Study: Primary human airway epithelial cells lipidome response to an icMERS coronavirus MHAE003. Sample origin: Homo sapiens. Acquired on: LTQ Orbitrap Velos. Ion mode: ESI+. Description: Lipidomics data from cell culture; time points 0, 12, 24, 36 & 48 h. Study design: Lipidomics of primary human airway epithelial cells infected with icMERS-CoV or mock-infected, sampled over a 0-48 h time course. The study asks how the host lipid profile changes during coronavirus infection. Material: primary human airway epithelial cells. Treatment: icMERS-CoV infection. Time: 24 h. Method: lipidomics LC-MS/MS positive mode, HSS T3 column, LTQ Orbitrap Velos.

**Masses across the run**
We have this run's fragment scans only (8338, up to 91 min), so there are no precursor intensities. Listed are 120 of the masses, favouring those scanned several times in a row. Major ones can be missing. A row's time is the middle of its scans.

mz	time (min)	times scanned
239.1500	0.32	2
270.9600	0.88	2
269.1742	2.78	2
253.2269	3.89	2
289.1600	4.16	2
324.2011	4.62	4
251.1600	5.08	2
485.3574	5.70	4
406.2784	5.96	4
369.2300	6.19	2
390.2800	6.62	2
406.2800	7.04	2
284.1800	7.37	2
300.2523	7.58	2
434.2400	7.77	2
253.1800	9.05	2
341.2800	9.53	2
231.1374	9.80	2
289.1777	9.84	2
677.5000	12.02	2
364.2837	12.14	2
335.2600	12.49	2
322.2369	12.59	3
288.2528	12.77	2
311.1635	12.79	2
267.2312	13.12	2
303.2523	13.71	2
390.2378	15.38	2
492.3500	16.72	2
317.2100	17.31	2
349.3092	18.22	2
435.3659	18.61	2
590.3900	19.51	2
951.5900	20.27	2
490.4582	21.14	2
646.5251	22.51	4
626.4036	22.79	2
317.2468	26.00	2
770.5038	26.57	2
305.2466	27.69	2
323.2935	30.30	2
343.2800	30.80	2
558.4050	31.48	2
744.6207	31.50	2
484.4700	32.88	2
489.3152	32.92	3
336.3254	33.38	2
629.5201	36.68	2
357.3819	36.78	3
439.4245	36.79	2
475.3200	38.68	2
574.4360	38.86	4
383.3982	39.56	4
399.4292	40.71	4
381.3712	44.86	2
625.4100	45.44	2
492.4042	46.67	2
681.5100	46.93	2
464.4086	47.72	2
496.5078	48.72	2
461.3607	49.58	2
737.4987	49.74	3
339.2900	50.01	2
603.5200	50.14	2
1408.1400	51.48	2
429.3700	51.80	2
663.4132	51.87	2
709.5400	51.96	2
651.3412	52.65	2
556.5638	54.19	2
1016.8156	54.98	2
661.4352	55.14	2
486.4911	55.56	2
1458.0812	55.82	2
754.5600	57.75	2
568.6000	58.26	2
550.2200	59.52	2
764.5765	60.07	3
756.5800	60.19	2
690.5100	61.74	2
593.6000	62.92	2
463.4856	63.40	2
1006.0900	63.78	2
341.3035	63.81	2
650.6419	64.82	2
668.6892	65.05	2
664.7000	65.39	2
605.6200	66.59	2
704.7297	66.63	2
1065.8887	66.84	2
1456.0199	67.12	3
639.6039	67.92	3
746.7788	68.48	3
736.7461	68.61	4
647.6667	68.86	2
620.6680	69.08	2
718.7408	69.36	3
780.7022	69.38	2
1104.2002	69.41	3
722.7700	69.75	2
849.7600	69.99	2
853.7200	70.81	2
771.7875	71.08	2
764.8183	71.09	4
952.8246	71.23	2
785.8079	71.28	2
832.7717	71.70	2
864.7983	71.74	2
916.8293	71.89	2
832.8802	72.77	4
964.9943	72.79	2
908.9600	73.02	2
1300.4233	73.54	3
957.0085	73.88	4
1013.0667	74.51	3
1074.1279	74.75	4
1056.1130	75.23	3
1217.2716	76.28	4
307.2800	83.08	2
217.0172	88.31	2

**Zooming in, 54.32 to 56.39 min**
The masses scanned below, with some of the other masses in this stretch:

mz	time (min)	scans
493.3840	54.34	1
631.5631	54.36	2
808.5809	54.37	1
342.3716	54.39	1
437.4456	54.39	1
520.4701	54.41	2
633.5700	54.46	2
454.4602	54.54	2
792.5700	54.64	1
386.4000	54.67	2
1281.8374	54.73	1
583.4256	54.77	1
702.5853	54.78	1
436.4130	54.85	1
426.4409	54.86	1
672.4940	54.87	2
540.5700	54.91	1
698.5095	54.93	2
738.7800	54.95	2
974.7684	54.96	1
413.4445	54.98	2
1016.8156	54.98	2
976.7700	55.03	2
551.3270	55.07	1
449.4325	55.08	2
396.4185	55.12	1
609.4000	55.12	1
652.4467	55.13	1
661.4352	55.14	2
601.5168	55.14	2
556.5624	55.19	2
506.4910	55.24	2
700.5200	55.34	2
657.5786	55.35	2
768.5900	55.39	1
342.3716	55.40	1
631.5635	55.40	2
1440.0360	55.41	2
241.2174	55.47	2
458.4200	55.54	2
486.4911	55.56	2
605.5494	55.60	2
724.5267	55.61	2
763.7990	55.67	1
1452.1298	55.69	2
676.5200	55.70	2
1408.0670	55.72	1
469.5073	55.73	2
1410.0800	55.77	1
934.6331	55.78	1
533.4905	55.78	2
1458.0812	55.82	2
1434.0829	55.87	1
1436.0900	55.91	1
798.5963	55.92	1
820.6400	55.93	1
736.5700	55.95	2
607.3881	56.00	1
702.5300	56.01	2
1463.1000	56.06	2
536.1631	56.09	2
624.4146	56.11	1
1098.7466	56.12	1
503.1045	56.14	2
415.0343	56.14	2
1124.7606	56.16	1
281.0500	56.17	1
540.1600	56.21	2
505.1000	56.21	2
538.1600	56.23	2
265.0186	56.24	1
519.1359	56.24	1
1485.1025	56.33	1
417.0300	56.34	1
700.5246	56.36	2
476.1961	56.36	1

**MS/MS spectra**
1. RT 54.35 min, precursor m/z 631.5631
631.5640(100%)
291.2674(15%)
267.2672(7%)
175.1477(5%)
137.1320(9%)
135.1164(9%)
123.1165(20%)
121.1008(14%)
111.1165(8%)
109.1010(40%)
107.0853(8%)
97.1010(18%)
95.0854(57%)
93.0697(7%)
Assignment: Ion formula probably C41H75O4+.
Fragment ions:
- m/z 631.5640 C41H75O4+ (precursor)
- m/z 291.2674 C20H35O+
- m/z 267.2672 C18H35O+
- m/z 175.1477 C13H19+
- m/z 137.1320 C10H17+
- m/z 135.1164 C10H15+
- m/z 123.1165 C9H15+
- m/z 121.1008 C9H13+
- m/z 111.1165 C8H15+
- m/z 109.1010 C8H13+
- m/z 107.0853 C8H11+
- m/z 97.1010 C7H13+
- m/z 95.0854 C7H11+
- m/z 93.0697 C7H9+

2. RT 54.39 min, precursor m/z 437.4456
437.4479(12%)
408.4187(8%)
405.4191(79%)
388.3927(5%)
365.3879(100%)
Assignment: Ion formula probably C28H57N2O+.
Fragment ions:
- m/z 437.4479 C28H57N2O+ (precursor)
- m/z 408.4187 C27H54NO+ (loss of CH3N)
- m/z 405.4191 C27H53N2+ (loss of CH4O)
- m/z 388.3927 C27H50N+
- m/z 365.3879 C24H49N2+ (loss of C4H8O)

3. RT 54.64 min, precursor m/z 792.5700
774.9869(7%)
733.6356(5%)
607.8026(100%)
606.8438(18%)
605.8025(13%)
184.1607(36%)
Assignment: Ion formula probably C42H83NO10P+. Much of the strong signal is not assigned to this ion.

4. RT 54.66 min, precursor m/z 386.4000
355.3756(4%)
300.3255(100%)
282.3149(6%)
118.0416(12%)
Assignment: Ranked ion formulas (unconfirmed): C24H52NO2+, score 0.25.

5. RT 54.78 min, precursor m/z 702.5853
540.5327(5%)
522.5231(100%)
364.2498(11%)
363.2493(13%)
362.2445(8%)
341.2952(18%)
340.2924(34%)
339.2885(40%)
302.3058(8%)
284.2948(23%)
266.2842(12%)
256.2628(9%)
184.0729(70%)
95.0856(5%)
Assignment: Losses from the precursor: C6H12O6 to 522.5231. Low-mass fragments fit 95.0856 C7H11+.

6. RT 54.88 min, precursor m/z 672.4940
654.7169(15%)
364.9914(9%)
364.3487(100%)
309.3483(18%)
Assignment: The ion is C37H71NO7P+. This scan alone may not settle the call. Much of the strong signal is not assigned to this ion.

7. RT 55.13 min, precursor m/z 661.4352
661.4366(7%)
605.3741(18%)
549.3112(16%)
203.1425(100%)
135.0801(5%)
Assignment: Ion formula probably C42H62O4P+.
Fragment ions:
- m/z 661.4366 C42H62O4P+ (precursor)
- m/z 605.3741 C38H54O4P+ (loss of C4H8)
- m/z 549.3112 C34H46O4P+
- m/z 203.1425 C14H19O+
- m/z 135.0801 C9H11O+
Chance of each structure for C42H61O4P [M+H]+:
- Cc1cc(CCCOp2oc3c(C(C)(C)C)cc(C(C)(C)C)cc3c3cc(C(C)(C)C)cc(C(C)(C)C)c3o2)cc(C(C)(C)C)c1O (0.43)
- something else (0.57)

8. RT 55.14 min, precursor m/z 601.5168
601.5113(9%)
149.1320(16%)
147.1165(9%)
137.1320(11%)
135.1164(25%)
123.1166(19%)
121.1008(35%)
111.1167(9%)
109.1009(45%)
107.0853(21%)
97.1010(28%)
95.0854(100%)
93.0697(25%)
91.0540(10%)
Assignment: Ion C39H69O4+, likely [M+H-H2O]+ of C39H70O5; structure open.
Fragment ions:
- m/z 601.5113 C39H69O4+ (precursor)
- m/z 149.1320 C11H17+
- m/z 147.1165 C11H15+
- m/z 137.1320 C10H17+
- m/z 135.1164 C10H15+
- m/z 123.1166 C9H15+
- m/z 121.1008 C9H13+
- m/z 111.1167 C8H15+
- m/z 109.1009 C8H13+
- m/z 107.0853 C8H11+
- m/z 97.1010 C7H13+
- m/z 95.0854 C7H11+
- m/z 93.0697 C7H9+
- m/z 91.0540 C7H7+

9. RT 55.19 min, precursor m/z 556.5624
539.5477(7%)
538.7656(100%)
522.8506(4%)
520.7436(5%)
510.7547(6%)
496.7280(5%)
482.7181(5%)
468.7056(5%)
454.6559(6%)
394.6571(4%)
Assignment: Ion formula probably C35H74NO3+. This scan alone may not settle the call. Much of the strong signal is not assigned to this ion.

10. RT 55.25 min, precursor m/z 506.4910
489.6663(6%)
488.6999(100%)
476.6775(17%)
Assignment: The ion is C33H64NO2+. This scan alone may not settle the call. Much of the strong signal is not assigned to this ion.

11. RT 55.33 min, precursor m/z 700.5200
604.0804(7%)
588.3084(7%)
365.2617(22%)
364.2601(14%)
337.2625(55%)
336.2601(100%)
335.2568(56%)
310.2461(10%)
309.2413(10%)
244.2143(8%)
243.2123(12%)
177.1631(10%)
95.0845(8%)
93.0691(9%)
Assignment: Low-mass fragments fit 93.0691 C7H9+.

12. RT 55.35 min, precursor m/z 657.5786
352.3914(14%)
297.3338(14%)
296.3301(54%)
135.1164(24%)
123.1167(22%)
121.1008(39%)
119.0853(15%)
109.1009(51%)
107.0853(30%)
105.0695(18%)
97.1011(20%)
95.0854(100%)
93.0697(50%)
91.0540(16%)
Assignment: Ion formula probably C43H77O4+.
Fragment ions:
- m/z 135.1164 C10H15+
- m/z 123.1167 C9H15+
- m/z 121.1008 C9H13+
- m/z 119.0853 C9H11+
- m/z 109.1009 C8H13+
- m/z 107.0853 C8H11+
- m/z 105.0695 C8H9+
- m/z 97.1011 C7H13+
- m/z 95.0854 C7H11+
- m/z 93.0697 C7H9+
- m/z 91.0540 C7H7+

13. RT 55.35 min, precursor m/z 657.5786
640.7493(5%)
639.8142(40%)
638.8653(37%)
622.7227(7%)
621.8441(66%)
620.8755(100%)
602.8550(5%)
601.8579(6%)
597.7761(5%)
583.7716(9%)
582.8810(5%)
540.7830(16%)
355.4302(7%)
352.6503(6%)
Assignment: Ion formula probably C43H77O4+. This scan alone may not settle the call. Much of the strong signal is not assigned to this ion.

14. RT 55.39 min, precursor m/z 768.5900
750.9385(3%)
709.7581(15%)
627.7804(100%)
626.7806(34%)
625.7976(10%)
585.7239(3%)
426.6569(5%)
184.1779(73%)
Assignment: Ion formula probably C44H83NO7P+. This scan alone may not settle the call. Much of the strong signal is not assigned to this ion.

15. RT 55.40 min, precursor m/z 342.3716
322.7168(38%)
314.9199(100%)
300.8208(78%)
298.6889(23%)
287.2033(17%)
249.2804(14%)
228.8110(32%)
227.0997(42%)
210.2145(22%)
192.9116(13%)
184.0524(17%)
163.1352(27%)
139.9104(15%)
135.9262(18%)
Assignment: Ion formula probably C22H48NO+. This scan alone may not settle the call. Much of the strong signal is not assigned to this ion.

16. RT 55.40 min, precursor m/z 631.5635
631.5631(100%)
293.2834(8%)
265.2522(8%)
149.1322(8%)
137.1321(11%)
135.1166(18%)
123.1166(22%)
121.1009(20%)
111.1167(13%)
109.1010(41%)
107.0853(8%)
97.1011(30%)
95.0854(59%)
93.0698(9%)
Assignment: Ion formula probably C41H75O4+.
Fragment ions:
- m/z 631.5631 C41H75O4+ (precursor)
- m/z 293.2834 C20H37O+
- m/z 265.2522 C18H33O+
- m/z 149.1322 C11H17+
- m/z 137.1321 C10H17+
- m/z 135.1166 C10H15+
- m/z 123.1166 C9H15+
- m/z 121.1009 C9H13+
- m/z 111.1167 C8H15+
- m/z 109.1010 C8H13+
- m/z 107.0853 C8H11+
- m/z 97.1011 C7H13+
- m/z 95.0854 C7H11+
- m/z 93.0698 C7H9+

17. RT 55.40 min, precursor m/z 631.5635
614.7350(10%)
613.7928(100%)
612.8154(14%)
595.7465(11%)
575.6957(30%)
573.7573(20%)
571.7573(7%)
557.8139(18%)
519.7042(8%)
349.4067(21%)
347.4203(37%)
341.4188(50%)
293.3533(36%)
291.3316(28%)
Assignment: Ion formula probably C41H75O4+. This scan alone may not settle the call.

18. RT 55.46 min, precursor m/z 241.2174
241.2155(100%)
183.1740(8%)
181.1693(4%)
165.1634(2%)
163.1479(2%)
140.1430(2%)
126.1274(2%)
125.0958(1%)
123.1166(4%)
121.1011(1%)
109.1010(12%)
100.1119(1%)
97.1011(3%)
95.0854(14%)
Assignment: Low-mass fragments fit 165.1634 C12H21+, 123.1166 C9H15+, 109.1010 C8H13+, 97.1011 C7H13+, 95.0854 C7H11+.

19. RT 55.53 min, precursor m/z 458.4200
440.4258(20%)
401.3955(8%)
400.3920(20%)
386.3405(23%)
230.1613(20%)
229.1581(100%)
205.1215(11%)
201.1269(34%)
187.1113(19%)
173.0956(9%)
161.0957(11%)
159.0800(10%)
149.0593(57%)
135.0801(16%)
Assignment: Ion formula probably C27H56NO4+. This scan alone may not settle the call.

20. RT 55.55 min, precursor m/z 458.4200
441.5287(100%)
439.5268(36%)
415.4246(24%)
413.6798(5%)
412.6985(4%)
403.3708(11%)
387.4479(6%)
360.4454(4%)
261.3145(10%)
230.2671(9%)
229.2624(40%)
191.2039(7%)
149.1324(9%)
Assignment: Ion formula probably C27H56NO4+. This scan alone may not settle the call. Much of the strong signal is not assigned to this ion.

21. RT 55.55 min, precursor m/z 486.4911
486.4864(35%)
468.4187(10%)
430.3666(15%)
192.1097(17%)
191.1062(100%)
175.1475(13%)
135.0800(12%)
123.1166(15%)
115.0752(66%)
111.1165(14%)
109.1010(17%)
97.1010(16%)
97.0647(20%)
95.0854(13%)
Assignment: Low-mass fragments fit 123.1166 C9H15+, 111.1165 C8H15+, 109.1010 C8H13+, 97.1010 C7H13+, 95.0854 C7H11+.

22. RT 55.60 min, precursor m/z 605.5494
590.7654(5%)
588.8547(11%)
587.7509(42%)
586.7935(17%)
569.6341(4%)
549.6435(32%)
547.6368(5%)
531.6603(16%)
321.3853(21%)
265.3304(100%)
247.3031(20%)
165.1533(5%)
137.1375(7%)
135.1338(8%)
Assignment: The ion is C39H73O4+. This scan alone may not settle the call.

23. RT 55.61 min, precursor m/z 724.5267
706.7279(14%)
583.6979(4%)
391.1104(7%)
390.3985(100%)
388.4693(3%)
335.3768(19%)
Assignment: The ion is C41H75NO7P+. This scan alone may not settle the call. Much of the strong signal is not assigned to this ion.

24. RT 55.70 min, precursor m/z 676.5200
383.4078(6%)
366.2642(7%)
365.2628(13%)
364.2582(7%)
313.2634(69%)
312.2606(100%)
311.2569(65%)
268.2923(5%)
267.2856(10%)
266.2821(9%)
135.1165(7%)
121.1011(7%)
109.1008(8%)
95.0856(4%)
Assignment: Low-mass fragments fit 135.1165 C10H15+, 121.1011 C9H13+, 109.1008 C8H13+.

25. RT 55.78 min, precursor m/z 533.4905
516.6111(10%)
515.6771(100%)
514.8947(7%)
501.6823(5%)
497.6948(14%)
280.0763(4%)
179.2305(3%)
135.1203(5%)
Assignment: The ion is C35H65O3+. This scan alone may not settle the call. Much of the strong signal is not assigned to this ion.

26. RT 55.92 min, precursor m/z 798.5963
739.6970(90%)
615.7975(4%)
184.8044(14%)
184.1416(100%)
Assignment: Ion formula probably C45H85NO8P+. Much of the strong signal is not assigned to this ion.

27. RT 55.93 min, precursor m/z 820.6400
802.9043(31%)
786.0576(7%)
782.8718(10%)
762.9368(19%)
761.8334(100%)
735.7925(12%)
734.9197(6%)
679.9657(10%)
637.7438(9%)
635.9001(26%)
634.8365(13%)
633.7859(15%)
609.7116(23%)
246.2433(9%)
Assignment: Ion formula probably C45H91NO9P+. This scan alone may not settle the call. Much of the strong signal is not assigned to this ion.

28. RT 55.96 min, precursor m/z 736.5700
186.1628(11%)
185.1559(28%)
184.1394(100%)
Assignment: Ion formula probably C43H78NO8+. This scan alone may not settle the call. Much of the strong signal is not assigned to this ion.

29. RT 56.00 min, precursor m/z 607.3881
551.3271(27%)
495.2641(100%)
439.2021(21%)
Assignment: Ion C38H56O4P+, likely [M+H]+ of C38H55O4P; structure open. Likely class: Organic phosphoric acids and derivatives.
Fragment ions:
- m/z 551.3271 C34H48O4P+ (loss of C4H8)
- m/z 495.2641 C30H40O4P+
- m/z 439.2021 C26H32O4P+
Chance of each structure for C38H55O4P [M+H]+:
- CC(C)(C)c1ccc(OP(=O)(Oc2ccc(C(C)(C)C)cc2C(C)(C)C)Oc2ccc(C(C)(C)C)cc2C(C)(C)C)cc1 (in silico) (0.16)
- (2-tert-butylphenyl) bis(2,4-ditert-butylphenyl) phosphate, CC(C)(C)c1ccc(OP(=O)(Oc2ccccc2C(C)(C)C)Oc2ccc(C(C)(C)C)cc2C(C)(C)C)c(C(C)(C)C)c1 (0.04)
- something else (0.80)

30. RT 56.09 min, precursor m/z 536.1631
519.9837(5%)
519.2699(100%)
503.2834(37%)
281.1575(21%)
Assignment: Reads as siloxane background ion. This scan alone may not settle the call.

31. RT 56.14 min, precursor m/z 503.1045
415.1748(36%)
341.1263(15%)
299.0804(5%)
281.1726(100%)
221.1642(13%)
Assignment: Reads as siloxane background ion. This scan alone may not settle the call.

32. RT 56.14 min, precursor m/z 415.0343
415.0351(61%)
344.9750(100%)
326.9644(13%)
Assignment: Reads as inorganic or metal-containing ion.

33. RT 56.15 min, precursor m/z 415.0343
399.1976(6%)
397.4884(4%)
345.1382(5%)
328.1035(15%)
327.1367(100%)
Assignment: Reads as inorganic or metal-containing ion. This scan alone may not settle the call.

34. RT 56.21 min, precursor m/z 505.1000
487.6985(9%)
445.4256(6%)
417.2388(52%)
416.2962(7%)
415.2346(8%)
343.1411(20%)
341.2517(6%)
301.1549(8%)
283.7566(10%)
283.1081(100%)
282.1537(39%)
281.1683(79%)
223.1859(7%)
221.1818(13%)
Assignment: Reads as siloxane background ion. This scan alone may not settle the call.

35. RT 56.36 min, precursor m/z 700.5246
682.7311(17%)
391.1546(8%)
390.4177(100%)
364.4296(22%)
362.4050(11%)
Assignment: Ion formula probably C39H75NO7P+. This scan alone may not settle the call.

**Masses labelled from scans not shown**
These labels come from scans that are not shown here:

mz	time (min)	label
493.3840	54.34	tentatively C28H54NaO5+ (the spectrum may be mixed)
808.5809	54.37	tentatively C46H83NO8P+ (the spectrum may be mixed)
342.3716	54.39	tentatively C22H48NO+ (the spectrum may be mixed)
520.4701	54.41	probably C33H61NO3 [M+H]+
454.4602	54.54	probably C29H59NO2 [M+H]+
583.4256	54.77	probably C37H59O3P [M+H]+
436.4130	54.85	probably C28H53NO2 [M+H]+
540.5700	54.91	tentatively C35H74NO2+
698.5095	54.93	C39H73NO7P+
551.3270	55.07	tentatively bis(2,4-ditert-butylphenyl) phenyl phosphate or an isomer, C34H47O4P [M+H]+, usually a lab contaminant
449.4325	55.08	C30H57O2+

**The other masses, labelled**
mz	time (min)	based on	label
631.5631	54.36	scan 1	tentatively C41H75O4+
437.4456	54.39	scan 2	tentatively C28H57N2O+
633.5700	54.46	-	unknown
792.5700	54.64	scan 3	tentatively C42H83NO10P+ (the spectrum may be mixed)
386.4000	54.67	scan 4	unknown
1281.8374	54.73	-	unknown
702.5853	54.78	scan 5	unknown
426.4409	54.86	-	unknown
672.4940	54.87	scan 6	probably C37H71NO7P+ (the spectrum may be mixed)
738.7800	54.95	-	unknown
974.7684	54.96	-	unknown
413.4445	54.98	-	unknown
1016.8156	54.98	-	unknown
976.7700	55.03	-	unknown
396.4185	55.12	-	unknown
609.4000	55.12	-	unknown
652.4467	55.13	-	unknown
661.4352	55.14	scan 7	tentatively C42H62O4P+
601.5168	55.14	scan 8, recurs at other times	probably C39H70O5 [M+H-H2O]+ (perhaps background, or a peak's tail)
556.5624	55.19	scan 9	tentatively C35H74NO3+ (the spectrum may be mixed)
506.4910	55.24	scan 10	probably C33H64NO2+ (the spectrum may be mixed)
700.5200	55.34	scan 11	unknown
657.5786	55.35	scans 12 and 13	tentatively C43H77O4+
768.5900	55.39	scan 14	tentatively C44H83NO7P+ (the spectrum may be mixed)
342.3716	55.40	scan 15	tentatively C22H48NO+ (the spectrum may be mixed)
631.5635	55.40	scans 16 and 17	tentatively C41H75O4+
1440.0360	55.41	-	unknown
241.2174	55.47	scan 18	unknown
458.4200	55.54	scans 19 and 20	tentatively C27H56NO4+
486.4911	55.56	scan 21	unknown
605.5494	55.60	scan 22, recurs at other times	probably C39H73O4+ (perhaps background, or a peak's tail)
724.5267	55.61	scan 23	probably C41H75NO7P+ (the spectrum may be mixed)
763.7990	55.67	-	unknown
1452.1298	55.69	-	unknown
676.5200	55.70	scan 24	unknown
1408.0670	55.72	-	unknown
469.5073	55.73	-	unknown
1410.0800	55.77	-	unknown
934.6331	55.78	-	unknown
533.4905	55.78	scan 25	probably C35H65O3+ (the spectrum may be mixed)
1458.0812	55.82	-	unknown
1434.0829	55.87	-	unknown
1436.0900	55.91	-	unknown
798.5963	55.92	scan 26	tentatively C45H85NO8P+ (the spectrum may be mixed)
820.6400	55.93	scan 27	tentatively C45H91NO9P+ (the spectrum may be mixed)
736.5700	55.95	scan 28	tentatively C43H78NO8+ (the spectrum may be mixed)
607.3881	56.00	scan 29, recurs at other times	probably C38H55O4P [M+H]+ (perhaps background, or a peak's tail)
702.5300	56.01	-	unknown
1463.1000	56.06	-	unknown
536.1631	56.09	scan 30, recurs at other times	probably a siloxane background ion (perhaps background, or a peak's tail)
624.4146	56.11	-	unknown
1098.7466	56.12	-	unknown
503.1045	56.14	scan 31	probably a siloxane background ion
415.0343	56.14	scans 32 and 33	probably an inorganic or metal-containing ion
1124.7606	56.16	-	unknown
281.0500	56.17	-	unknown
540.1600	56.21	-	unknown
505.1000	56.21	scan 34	probably a siloxane background ion
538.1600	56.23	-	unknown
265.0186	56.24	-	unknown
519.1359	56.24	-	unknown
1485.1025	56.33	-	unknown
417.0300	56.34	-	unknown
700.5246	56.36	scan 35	tentatively C39H75NO7P+
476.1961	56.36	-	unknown